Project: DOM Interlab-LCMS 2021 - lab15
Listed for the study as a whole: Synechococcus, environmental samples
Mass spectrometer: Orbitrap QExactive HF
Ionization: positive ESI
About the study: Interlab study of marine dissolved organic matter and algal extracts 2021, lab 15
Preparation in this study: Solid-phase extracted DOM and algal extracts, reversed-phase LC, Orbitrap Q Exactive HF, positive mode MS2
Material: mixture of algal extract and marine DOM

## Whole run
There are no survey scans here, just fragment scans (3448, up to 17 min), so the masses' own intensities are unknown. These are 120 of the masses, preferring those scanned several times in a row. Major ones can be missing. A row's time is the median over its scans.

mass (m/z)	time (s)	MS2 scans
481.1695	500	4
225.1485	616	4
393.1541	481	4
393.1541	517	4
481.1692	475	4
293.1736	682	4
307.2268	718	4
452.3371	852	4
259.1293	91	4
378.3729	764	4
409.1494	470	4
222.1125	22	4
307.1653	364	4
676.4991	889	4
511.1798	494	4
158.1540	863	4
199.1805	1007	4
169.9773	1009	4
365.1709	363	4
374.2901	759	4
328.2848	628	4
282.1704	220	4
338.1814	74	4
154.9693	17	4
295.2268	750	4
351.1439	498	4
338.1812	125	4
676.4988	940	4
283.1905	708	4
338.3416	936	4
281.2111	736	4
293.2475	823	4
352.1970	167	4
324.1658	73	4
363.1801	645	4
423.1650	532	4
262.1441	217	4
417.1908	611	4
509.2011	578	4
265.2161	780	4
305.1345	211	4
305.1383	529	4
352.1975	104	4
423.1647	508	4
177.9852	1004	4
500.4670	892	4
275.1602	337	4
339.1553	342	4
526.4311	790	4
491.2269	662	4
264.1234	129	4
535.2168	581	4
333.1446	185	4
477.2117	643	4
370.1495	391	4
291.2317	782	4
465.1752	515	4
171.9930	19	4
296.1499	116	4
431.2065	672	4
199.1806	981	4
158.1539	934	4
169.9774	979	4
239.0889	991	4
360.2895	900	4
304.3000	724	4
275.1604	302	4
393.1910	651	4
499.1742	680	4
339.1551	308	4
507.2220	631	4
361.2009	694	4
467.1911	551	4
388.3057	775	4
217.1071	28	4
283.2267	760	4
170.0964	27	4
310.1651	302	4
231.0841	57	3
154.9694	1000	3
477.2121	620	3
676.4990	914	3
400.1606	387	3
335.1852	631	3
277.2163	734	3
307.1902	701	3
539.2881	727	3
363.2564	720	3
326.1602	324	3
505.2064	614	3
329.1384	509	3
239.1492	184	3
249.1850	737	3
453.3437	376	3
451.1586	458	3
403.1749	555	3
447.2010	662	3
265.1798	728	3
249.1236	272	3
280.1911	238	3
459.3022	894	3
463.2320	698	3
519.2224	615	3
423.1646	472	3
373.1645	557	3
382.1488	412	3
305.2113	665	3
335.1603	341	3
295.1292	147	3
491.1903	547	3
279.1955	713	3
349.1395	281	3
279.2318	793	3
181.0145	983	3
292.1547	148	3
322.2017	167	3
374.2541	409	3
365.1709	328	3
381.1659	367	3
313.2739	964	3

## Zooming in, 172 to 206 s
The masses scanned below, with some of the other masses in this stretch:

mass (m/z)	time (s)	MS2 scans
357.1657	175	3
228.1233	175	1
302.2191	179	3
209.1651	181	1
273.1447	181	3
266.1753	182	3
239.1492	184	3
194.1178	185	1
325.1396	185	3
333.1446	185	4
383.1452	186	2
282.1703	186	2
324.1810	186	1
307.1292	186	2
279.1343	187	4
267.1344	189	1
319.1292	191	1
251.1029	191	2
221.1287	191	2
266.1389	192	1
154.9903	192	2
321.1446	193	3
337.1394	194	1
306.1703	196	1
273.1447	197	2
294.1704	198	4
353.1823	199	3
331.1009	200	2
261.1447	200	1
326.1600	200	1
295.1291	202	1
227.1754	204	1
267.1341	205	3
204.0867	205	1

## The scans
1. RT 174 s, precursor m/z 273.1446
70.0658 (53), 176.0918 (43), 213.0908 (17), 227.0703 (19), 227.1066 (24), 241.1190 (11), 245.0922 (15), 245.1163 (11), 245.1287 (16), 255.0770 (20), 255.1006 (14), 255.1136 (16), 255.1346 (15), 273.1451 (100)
Mass differences fit H2O to 255.1346, CH4O to 241.1190, C8H13NO5 to 70.0658. Ion formula probably C12H21N2O5+.

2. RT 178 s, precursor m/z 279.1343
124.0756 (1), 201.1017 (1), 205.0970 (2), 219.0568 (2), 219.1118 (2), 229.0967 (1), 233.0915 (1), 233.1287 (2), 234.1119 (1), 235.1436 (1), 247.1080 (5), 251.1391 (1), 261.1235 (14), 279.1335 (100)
Mass differences fit H2O to 261.1235, CH4O to 247.1080, CH2O2 to 233.1287. Ion formula probably C14H19N2O4+.

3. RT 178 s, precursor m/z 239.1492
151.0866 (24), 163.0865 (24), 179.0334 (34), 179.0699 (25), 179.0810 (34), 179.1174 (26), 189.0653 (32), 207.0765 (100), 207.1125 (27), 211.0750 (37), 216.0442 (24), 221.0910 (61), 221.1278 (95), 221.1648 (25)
Small ions: 151.0866 C8H11N2O+. Formula: undetermined. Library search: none.

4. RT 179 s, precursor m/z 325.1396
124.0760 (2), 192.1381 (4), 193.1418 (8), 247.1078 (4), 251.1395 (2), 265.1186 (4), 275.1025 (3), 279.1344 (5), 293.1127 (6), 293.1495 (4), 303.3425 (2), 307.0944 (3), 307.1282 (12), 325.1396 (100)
Mass differences fit CH2O2 to 279.1344, C2H4O2 to 265.1186, C2H2O3 to 251.1395. Ion C15H21N2O6+, likely [M+H]+ of C15H20N2O6; structure open. This scan alone may not settle the call.

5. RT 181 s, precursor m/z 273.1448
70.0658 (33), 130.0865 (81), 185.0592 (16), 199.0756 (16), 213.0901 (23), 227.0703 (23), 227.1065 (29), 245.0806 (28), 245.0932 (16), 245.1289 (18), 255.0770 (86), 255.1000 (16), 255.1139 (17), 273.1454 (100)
Mass differences fit C8H13NO5 to 70.0658. Ion formula probably C12H21N2O5+. This scan alone may not settle the call.

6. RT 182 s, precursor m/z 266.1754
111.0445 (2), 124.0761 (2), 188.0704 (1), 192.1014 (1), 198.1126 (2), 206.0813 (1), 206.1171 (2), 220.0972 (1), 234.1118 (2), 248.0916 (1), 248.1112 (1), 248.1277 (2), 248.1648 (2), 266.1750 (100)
Mass differences fit H2O to 248.1648, C5H8 to 198.1126. Ion C15H24NO3+, likely [M+H]+ of C15H23NO3; structure open.

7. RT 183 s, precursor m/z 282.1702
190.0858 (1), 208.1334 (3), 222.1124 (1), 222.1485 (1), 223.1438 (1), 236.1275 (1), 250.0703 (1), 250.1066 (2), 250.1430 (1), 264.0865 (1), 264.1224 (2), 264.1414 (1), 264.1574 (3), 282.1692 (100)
Mass differences fit C2H4O2 to 222.1485. Ion C15H24NO4+, likely [M+H]+ of C15H23NO4; structure open.

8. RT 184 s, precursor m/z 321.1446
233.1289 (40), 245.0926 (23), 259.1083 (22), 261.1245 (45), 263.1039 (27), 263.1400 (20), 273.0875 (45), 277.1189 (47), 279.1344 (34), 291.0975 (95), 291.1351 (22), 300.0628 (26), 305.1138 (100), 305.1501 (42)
Mass differences fit CH2O to 291.1351, C2H2O to 279.1344, C2H4O2 to 261.1245. Ion formula probably C16H21N2O5+. This scan alone may not settle the call.

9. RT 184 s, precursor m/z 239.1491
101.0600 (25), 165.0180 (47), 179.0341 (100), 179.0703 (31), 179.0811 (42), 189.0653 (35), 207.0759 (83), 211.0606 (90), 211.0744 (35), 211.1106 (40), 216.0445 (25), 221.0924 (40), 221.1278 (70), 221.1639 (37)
Ion formula probably C10H23O6+. The call may need more than this one scan.

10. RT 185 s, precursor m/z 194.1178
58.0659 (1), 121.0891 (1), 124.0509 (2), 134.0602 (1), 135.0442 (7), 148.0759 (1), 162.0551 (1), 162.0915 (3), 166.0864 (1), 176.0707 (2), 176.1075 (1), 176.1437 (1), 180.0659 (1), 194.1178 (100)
Mass differences fit H2O to 176.1075, C2H4 to 166.0864, CH4O to 162.0915, C3H9N to 135.0442. Ion C11H16NO2+, likely [M+H]+ of C11H15NO2; structure open.

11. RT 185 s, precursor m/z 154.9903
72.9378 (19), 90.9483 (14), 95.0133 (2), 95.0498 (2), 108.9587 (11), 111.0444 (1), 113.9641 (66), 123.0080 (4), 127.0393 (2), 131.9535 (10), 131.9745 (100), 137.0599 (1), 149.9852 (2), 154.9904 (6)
Reads as inorganic or metal-containing ion.

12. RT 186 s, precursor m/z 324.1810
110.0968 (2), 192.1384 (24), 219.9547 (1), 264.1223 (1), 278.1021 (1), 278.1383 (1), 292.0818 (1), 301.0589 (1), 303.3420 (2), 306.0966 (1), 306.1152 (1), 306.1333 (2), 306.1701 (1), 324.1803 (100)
Mass differences fit C5H8O4 to 192.1384. Small ions: 110.0968 C7H12N+. Ranked ion formulas (unconfirmed): C17H26NO5+, score 0.85. Top candidate: [M+H]+ of C17H25NO5. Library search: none.

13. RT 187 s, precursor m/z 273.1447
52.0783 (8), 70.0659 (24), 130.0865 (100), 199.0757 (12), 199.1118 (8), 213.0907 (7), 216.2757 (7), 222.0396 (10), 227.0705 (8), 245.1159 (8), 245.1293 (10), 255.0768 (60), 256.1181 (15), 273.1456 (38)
Mass differences fit NH3 to 256.1181, C8H13NO5 to 70.0659. Small ions: 130.0865 C6H12NO2+. Formula: undetermined. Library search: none.

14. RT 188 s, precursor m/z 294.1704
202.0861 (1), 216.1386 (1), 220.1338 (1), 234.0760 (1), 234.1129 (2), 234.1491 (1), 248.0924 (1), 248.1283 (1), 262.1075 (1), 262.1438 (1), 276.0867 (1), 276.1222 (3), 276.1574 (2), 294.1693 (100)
Mass differences fit CH4O to 262.1438, C2H6O to 248.1283, C2H4O2 to 234.1491. Ion formula probably C16H24NO4+.

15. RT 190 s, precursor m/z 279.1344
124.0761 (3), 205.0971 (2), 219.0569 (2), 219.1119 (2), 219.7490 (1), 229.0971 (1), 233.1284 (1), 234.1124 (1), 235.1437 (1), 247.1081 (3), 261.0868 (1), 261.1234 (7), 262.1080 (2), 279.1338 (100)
Ion formula probably C14H19N2O4+. May be an in-source fragment.

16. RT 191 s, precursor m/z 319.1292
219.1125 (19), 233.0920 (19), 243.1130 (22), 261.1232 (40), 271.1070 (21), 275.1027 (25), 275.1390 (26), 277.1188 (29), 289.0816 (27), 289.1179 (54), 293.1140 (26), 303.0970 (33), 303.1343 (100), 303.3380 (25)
Mass differences fit C2H2O to 277.1188, CO2 to 275.1390. Ranked ion formulas (unconfirmed): C16H19N2O5+, score 0.56. Top candidate: [M+H]+ of C16H18N2O5. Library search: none.

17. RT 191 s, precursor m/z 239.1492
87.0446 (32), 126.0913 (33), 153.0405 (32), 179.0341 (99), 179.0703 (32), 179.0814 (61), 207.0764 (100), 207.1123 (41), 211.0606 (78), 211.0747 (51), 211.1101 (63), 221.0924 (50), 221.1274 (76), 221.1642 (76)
Small ions: 126.0913 C7H12NO+. Formula: undetermined. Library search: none.

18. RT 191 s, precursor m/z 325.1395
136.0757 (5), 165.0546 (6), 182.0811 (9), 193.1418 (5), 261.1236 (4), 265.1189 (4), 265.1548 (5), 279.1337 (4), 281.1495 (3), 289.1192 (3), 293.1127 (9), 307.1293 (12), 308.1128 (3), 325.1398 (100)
Ion C15H21N2O6+, likely [M+H]+ of C15H20N2O6; structure open. Class: Carboxylic acids and derivatives.
Structure candidates for C15H20N2O6 [M+H]+, most likely first: NC(CCCC(=O)NC(Cc1ccc(O)cc1)C(=O)O)C(=O)O (in silico), p=12%; COC(=O)C(N)CCC(=O)NC(Cc1ccc(O)cc1)C(=O)O (in silico), p=3%; something else, p=85%

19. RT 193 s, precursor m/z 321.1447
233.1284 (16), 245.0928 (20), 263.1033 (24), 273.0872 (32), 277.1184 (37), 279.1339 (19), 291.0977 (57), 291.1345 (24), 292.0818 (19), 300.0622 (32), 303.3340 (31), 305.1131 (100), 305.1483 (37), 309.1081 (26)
Mass differences fit CH2O to 291.1345, C2H2O to 279.1339. Ion formula probably C16H21N2O5+. This scan alone may not settle the call.

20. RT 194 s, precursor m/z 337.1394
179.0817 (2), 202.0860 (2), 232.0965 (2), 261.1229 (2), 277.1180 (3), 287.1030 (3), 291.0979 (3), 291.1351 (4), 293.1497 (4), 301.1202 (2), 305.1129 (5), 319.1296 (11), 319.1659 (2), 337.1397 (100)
Ion formula probably C16H21N2O6+.

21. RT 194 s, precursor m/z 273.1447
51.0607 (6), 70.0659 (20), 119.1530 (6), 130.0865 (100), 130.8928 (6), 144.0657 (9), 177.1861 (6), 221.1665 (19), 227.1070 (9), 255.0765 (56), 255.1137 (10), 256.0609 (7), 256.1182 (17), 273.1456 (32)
Mass differences fit NH3 to 256.1182, C8H13NO5 to 70.0659. Ion formula probably C12H21N2O5+.

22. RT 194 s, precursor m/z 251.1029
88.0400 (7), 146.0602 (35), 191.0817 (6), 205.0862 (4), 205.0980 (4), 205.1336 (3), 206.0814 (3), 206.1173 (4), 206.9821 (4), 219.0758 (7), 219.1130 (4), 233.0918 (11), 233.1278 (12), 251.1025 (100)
Composition C12H15N2O4+; not identified further.

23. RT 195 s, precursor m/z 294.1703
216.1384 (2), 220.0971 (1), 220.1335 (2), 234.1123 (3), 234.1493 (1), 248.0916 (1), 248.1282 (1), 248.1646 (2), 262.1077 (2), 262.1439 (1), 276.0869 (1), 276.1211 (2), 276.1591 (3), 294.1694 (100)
Composition C16H24NO4+; not identified further.

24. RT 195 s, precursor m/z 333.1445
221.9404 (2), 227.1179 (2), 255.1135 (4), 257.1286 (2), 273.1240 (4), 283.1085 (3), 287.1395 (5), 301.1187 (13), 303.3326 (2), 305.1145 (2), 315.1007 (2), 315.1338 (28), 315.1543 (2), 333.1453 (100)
Ion C17H21N2O5+, likely [M+H]+ of C17H20N2O5; structure open.

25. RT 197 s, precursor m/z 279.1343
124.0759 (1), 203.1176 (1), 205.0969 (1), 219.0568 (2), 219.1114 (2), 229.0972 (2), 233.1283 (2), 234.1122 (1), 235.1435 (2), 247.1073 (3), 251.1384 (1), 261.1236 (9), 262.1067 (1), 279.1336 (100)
Ion formula probably C14H19N2O4+.

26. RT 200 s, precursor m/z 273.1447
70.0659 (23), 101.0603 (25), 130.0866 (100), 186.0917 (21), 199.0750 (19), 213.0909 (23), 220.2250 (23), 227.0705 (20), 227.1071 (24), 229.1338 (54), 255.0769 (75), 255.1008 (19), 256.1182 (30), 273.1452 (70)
Mass differences fit NH3 to 256.1182, C8H13NO5 to 70.0659. Ion formula probably C12H21N2O5+. The call may need more than this one scan.

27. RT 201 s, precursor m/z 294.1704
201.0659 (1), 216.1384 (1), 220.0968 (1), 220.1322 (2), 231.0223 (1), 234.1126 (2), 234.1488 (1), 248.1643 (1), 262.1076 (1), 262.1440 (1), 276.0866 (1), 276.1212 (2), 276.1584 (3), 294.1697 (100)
Mass differences fit CH4O to 262.1440, CH2O2 to 248.1643, C2H4O2 to 234.1488. Ion formula probably C16H24NO4+.

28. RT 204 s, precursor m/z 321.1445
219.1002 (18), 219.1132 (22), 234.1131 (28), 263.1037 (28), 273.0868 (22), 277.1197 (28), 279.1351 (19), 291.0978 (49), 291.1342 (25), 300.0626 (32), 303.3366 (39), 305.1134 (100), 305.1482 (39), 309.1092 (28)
Mass differences fit CH2O to 291.1342, C2H2O to 279.1351. Ion formula probably C16H21N2O5+.
Structure candidates for C16H20N2O5 [M+H]+, most likely first: Eterobarb, CCC1(c2ccccc2)C(=O)N(COC)C(=O)N(COC)C1=O, p=9%; 4-(4-amino-3,5-dimethoxyphenoxy)-2,6-dimethoxyaniline, COc1cc(Oc2cc(OC)c(N)c(OC)c2)cc(OC)c1N, p=4%; something else, p=87%

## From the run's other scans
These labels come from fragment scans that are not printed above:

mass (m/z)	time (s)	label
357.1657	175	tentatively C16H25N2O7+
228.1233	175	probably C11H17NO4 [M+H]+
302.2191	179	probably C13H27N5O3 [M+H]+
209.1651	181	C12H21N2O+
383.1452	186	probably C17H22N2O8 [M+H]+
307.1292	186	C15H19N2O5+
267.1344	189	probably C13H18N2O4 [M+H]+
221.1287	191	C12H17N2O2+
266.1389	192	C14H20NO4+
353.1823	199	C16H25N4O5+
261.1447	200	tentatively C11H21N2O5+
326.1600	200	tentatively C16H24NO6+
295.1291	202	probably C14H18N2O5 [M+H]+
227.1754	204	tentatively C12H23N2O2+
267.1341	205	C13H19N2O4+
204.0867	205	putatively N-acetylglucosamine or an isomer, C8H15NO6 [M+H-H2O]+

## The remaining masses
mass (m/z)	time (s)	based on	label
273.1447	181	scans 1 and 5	tentatively C12H21N2O5+
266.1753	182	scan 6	probably C15H23NO3 [M+H]+
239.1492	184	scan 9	tentatively C10H23O6+
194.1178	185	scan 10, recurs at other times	probably C11H15NO2 [M+H]+ (perhaps background, or a peak's tail)
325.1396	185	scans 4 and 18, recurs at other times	probably C15H20N2O6 [M+H]+ (perhaps background, or a peak's tail)
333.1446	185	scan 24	probably C17H20N2O5 [M+H]+
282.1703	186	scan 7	probably C15H23NO4 [M+H]+
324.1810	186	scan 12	not assigned
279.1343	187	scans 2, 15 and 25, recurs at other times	tentatively C14H19N2O4+ (perhaps background, or a peak's tail)
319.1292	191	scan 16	not assigned
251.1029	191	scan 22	C12H15N2O4+
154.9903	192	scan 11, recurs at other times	probably an inorganic or metal-containing ion (perhaps background, or a peak's tail)
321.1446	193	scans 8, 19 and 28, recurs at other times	tentatively C16H21N2O5+ (perhaps background, or a peak's tail)
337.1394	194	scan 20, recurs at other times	tentatively C16H21N2O6+ (perhaps background, or a peak's tail)
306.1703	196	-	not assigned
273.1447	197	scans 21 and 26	tentatively C12H21N2O5+
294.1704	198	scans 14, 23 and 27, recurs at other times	tentatively C16H24NO4+ (perhaps background, or a peak's tail)
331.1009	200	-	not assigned